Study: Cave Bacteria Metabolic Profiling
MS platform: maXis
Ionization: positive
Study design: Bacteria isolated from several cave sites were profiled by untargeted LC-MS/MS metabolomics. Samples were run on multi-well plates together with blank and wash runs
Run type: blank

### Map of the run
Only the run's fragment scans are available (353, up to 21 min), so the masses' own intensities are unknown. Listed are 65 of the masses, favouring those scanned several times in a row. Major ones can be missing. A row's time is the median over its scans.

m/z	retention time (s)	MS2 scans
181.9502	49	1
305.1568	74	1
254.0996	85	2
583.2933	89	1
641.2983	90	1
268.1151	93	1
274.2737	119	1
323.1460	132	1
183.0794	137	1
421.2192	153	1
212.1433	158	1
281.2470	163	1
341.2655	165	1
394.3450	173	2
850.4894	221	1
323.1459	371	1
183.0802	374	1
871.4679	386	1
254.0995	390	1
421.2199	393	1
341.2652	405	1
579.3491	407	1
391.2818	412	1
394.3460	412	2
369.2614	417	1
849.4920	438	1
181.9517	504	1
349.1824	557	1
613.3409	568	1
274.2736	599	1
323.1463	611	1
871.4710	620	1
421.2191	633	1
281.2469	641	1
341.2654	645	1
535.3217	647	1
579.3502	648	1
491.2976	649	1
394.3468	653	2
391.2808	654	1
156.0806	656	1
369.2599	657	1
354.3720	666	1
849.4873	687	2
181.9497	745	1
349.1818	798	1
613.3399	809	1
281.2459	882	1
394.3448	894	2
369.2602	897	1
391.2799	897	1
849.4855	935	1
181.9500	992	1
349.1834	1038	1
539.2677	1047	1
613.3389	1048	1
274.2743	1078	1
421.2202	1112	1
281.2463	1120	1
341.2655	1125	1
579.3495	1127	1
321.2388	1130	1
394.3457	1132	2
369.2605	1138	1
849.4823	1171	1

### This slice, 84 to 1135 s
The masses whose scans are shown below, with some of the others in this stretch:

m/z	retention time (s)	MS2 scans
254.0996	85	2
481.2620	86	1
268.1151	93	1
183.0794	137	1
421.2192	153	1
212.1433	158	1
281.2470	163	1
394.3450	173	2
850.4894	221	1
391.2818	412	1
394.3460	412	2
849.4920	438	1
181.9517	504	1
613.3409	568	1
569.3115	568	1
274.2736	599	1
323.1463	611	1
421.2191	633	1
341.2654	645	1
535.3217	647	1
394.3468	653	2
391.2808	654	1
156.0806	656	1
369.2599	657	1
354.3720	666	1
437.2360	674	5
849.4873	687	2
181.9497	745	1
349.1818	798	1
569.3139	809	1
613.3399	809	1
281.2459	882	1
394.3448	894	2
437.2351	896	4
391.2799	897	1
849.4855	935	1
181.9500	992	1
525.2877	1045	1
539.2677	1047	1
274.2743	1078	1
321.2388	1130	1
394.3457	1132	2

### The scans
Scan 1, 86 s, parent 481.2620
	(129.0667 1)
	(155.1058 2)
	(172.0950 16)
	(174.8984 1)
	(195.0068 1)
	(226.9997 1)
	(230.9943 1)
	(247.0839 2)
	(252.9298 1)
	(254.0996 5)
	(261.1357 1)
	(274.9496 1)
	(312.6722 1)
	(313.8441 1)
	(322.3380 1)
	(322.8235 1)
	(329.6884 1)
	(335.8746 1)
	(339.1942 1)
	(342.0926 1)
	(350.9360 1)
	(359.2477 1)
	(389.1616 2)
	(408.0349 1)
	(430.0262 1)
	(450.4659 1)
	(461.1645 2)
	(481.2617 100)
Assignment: Ion formula probably C20H42NaO11+. This ion alone may not settle the call.

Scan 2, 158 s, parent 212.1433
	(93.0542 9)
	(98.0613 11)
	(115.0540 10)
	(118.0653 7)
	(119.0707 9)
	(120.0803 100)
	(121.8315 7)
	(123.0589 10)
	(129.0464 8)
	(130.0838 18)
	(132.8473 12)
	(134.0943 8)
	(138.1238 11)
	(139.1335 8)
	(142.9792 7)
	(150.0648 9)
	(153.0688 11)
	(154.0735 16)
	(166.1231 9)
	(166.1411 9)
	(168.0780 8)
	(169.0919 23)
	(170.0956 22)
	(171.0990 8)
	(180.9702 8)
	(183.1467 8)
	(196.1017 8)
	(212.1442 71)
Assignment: Likely formula C15H17N ([M+H]+, ion C15H18N+).
Peaks: m/z 212.1442 C15H18N+ (precursor); m/z 170.0956 C12H12N+ (C3H6 lost); m/z 153.0688 C12H9+ (C3H9N lost); m/z 120.0803 C8H10N+ (C7H8 lost); m/z 118.0653 C8H8N+ (C7H10 lost); m/z 115.0540 C9H7+ (C6H11N lost)
Possible structures (probability): 0.07 pronethalol, CC(C)NCC(O)c1ccc2ccccc2c1 as [M+H-H2O]+; 0.03 N-phenyl-4-propan-2-ylaniline, CC(C)c1ccc(Nc2ccccc2)cc1 as [M+H]+; 0.90 not listed

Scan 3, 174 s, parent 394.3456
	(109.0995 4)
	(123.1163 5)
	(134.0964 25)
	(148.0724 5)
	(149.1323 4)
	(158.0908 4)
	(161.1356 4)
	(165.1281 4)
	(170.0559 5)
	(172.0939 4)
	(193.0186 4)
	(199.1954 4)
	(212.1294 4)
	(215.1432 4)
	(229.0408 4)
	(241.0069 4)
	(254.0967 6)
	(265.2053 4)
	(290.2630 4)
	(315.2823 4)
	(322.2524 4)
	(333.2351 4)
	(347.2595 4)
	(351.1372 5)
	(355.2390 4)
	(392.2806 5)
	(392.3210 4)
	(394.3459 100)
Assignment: [M+H]+ of C28H43N, probably DODPA, CC(C)(C)CC(C)(C)c1ccc(Nc2ccc(C(C)(C)CC(C)(C)C)cc2)cc1.

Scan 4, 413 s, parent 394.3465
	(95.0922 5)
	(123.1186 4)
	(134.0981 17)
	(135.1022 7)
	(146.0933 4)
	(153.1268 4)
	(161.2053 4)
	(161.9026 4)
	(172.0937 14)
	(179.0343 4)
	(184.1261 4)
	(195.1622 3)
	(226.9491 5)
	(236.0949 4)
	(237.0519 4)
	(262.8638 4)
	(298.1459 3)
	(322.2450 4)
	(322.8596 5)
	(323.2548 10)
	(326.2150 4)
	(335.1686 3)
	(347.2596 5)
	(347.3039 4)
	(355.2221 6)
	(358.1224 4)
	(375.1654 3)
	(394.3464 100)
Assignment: Ion formula probably C28H44N+. A better scan would help confirm this.

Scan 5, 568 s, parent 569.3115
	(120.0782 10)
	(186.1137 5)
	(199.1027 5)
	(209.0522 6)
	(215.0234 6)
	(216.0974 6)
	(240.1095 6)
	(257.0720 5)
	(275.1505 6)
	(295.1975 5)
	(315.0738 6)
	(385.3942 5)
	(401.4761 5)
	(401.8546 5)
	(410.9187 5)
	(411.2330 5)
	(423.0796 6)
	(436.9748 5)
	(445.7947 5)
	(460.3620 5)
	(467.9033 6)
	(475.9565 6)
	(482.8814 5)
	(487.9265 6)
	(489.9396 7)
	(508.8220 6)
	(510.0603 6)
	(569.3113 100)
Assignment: Ion formula probably C24H50NaO13+. This ion alone may not settle the call.

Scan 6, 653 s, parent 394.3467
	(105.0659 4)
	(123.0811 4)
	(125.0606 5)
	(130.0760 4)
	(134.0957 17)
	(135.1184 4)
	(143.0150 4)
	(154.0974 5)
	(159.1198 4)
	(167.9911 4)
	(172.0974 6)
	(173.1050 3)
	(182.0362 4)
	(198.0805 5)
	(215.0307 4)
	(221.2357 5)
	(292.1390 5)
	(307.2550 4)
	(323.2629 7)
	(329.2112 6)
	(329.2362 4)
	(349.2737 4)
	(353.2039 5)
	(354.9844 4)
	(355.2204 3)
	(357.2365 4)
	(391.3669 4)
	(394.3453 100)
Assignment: Ion formula probably C28H44N+. A better scan would help confirm this.

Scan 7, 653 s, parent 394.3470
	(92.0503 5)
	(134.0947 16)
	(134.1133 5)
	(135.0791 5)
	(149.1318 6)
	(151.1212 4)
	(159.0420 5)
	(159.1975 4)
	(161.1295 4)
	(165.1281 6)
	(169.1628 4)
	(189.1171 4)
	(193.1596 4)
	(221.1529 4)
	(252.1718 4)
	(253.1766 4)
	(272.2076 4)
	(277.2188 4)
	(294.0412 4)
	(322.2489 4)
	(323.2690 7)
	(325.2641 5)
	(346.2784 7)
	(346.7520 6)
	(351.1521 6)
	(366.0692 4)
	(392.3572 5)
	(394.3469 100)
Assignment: Ion formula probably C28H44N+. A better scan would help confirm this.

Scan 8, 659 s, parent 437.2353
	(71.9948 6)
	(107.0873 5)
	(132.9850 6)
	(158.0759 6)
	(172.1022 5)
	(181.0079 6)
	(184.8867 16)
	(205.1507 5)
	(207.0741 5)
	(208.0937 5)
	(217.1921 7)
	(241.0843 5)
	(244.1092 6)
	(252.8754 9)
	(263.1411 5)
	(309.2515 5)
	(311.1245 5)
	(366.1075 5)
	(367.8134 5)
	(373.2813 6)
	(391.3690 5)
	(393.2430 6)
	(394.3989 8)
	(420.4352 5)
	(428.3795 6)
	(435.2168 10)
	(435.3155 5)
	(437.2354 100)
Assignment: Losses from the precursor: CO2 to 393.2430. By mass alone: 107.0873 C8H11+. Formula: undetermined. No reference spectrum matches.

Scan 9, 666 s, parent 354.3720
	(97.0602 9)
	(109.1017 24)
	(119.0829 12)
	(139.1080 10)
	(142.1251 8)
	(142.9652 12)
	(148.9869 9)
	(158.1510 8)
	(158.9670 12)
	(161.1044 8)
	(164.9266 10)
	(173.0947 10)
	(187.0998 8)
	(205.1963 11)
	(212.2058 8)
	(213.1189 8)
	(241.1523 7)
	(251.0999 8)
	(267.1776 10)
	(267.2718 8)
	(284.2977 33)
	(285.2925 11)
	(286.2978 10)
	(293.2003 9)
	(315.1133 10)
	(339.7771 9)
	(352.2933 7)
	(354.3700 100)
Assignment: The ion is C23H48NO+. A better scan would help confirm this.

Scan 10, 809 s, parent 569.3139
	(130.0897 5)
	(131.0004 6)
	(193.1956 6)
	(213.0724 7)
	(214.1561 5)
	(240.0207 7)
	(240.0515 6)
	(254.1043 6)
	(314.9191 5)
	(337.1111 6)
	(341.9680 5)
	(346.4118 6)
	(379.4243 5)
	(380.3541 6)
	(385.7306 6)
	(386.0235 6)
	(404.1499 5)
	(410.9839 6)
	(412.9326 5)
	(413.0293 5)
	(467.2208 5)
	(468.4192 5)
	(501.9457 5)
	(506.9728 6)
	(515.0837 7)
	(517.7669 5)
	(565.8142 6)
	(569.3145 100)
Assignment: Ion formula probably C24H50NaO13+. This ion alone may not settle the call.

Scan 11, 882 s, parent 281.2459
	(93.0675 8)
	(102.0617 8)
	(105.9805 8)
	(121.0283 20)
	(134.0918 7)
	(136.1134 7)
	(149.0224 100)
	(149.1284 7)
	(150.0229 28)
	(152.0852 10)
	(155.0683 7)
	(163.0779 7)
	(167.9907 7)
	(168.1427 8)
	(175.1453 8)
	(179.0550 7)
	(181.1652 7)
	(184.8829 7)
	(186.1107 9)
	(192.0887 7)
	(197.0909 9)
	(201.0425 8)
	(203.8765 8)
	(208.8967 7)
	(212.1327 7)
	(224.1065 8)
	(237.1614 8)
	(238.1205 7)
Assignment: Formula: undetermined. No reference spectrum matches.

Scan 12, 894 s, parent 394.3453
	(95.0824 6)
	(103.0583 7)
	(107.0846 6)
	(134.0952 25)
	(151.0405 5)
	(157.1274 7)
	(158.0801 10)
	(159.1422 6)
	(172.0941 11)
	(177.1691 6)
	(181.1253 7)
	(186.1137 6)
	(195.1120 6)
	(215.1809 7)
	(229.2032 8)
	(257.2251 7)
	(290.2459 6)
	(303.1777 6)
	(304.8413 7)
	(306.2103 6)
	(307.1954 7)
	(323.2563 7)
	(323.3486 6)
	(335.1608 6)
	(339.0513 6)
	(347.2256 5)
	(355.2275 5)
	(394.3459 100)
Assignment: Ion formula probably C28H44N+. A better scan would help confirm this.

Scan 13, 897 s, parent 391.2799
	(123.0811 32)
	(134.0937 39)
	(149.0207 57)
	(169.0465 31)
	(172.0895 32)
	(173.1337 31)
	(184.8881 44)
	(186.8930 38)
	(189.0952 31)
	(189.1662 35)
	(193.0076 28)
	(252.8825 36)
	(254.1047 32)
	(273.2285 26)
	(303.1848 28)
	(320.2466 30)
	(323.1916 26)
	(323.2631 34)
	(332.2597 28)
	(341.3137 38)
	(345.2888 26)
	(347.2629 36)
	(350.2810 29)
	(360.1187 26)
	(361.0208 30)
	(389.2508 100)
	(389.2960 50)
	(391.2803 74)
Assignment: Ion formula probably C24H39O4+. A better scan would help confirm this. Some main peaks are unassigned, so the spectrum may be mixed.

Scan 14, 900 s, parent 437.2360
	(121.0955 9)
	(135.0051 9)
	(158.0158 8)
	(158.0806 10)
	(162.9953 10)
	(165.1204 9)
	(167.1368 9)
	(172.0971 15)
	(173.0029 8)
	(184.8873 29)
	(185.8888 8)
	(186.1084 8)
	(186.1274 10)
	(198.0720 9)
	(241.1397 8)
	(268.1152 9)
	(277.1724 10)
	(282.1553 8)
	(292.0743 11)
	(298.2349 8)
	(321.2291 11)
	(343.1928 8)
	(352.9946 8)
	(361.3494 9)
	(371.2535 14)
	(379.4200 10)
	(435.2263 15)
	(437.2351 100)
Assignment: By mass alone: 121.0955 C4H13N2O2+. Formula: undetermined. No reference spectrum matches.

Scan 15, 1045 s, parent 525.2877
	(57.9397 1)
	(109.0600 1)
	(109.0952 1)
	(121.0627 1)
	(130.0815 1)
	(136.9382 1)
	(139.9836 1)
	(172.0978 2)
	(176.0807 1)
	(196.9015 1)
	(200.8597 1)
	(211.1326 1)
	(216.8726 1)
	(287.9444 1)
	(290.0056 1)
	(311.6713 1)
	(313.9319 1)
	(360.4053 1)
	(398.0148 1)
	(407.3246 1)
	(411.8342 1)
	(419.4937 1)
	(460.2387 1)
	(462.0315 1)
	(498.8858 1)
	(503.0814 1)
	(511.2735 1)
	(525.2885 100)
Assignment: Ion formula probably C22H46NaO12+. This ion alone may not settle the call.

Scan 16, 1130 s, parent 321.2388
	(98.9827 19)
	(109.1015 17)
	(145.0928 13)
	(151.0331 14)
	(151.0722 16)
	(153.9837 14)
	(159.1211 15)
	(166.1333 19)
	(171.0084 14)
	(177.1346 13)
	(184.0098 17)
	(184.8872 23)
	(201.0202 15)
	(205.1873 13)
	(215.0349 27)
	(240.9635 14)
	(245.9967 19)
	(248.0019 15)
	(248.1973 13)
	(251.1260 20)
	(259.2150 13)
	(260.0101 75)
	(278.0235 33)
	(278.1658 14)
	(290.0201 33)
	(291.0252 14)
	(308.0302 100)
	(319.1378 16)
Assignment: Formula: undetermined. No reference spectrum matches.

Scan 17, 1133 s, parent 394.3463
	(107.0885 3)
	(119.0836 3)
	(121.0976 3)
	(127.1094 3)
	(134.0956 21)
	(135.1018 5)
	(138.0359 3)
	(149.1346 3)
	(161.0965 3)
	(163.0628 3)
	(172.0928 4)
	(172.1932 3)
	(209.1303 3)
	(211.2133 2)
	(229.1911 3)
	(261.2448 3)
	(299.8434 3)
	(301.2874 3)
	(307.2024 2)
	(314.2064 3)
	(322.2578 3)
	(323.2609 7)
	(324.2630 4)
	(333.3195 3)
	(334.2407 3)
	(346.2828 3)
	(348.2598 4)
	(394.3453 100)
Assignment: [M+H]+ of C28H43N, probably DODPA, CC(C)(C)CC(C)(C)c1ccc(Nc2ccc(C(C)(C)CC(C)(C)C)cc2)cc1.

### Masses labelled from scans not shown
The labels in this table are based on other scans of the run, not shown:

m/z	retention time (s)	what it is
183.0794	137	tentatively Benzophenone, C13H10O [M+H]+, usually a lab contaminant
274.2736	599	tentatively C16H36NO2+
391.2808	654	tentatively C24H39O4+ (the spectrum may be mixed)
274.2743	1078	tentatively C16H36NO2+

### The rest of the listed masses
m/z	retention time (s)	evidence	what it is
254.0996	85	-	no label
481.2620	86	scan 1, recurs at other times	tentatively C20H42NaO11+ (perhaps background, or a peak's tail)
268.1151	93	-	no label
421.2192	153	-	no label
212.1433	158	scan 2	probably C15H17N [M+H]+
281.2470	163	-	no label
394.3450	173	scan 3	likely DODPA, C28H43N [M+H]+, usually a lab contaminant
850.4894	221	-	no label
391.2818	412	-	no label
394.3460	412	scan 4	tentatively C28H44N+
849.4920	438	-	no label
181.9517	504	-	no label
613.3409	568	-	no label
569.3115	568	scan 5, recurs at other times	tentatively C24H50NaO13+ (perhaps background, or a peak's tail)
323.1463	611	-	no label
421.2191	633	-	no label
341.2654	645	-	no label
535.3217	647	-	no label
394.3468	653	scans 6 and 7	tentatively C28H44N+
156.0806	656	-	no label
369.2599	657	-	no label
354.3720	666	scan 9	probably C23H48NO+
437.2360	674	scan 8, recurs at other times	no label (perhaps background, or a peak's tail)
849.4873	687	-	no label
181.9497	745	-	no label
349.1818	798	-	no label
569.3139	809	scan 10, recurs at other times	tentatively C24H50NaO13+ (perhaps background, or a peak's tail)
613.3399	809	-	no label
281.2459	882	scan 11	no label
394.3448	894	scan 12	tentatively C28H44N+
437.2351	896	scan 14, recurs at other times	no label (perhaps background, or a peak's tail)
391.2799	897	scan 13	tentatively C24H39O4+ (the spectrum may be mixed)
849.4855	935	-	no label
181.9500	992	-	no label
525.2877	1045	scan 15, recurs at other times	tentatively C22H46NaO12+ (perhaps background, or a peak's tail)
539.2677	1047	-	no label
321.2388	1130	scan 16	no label
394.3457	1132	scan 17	likely DODPA, C28H43N [M+H]+, usually a lab contaminant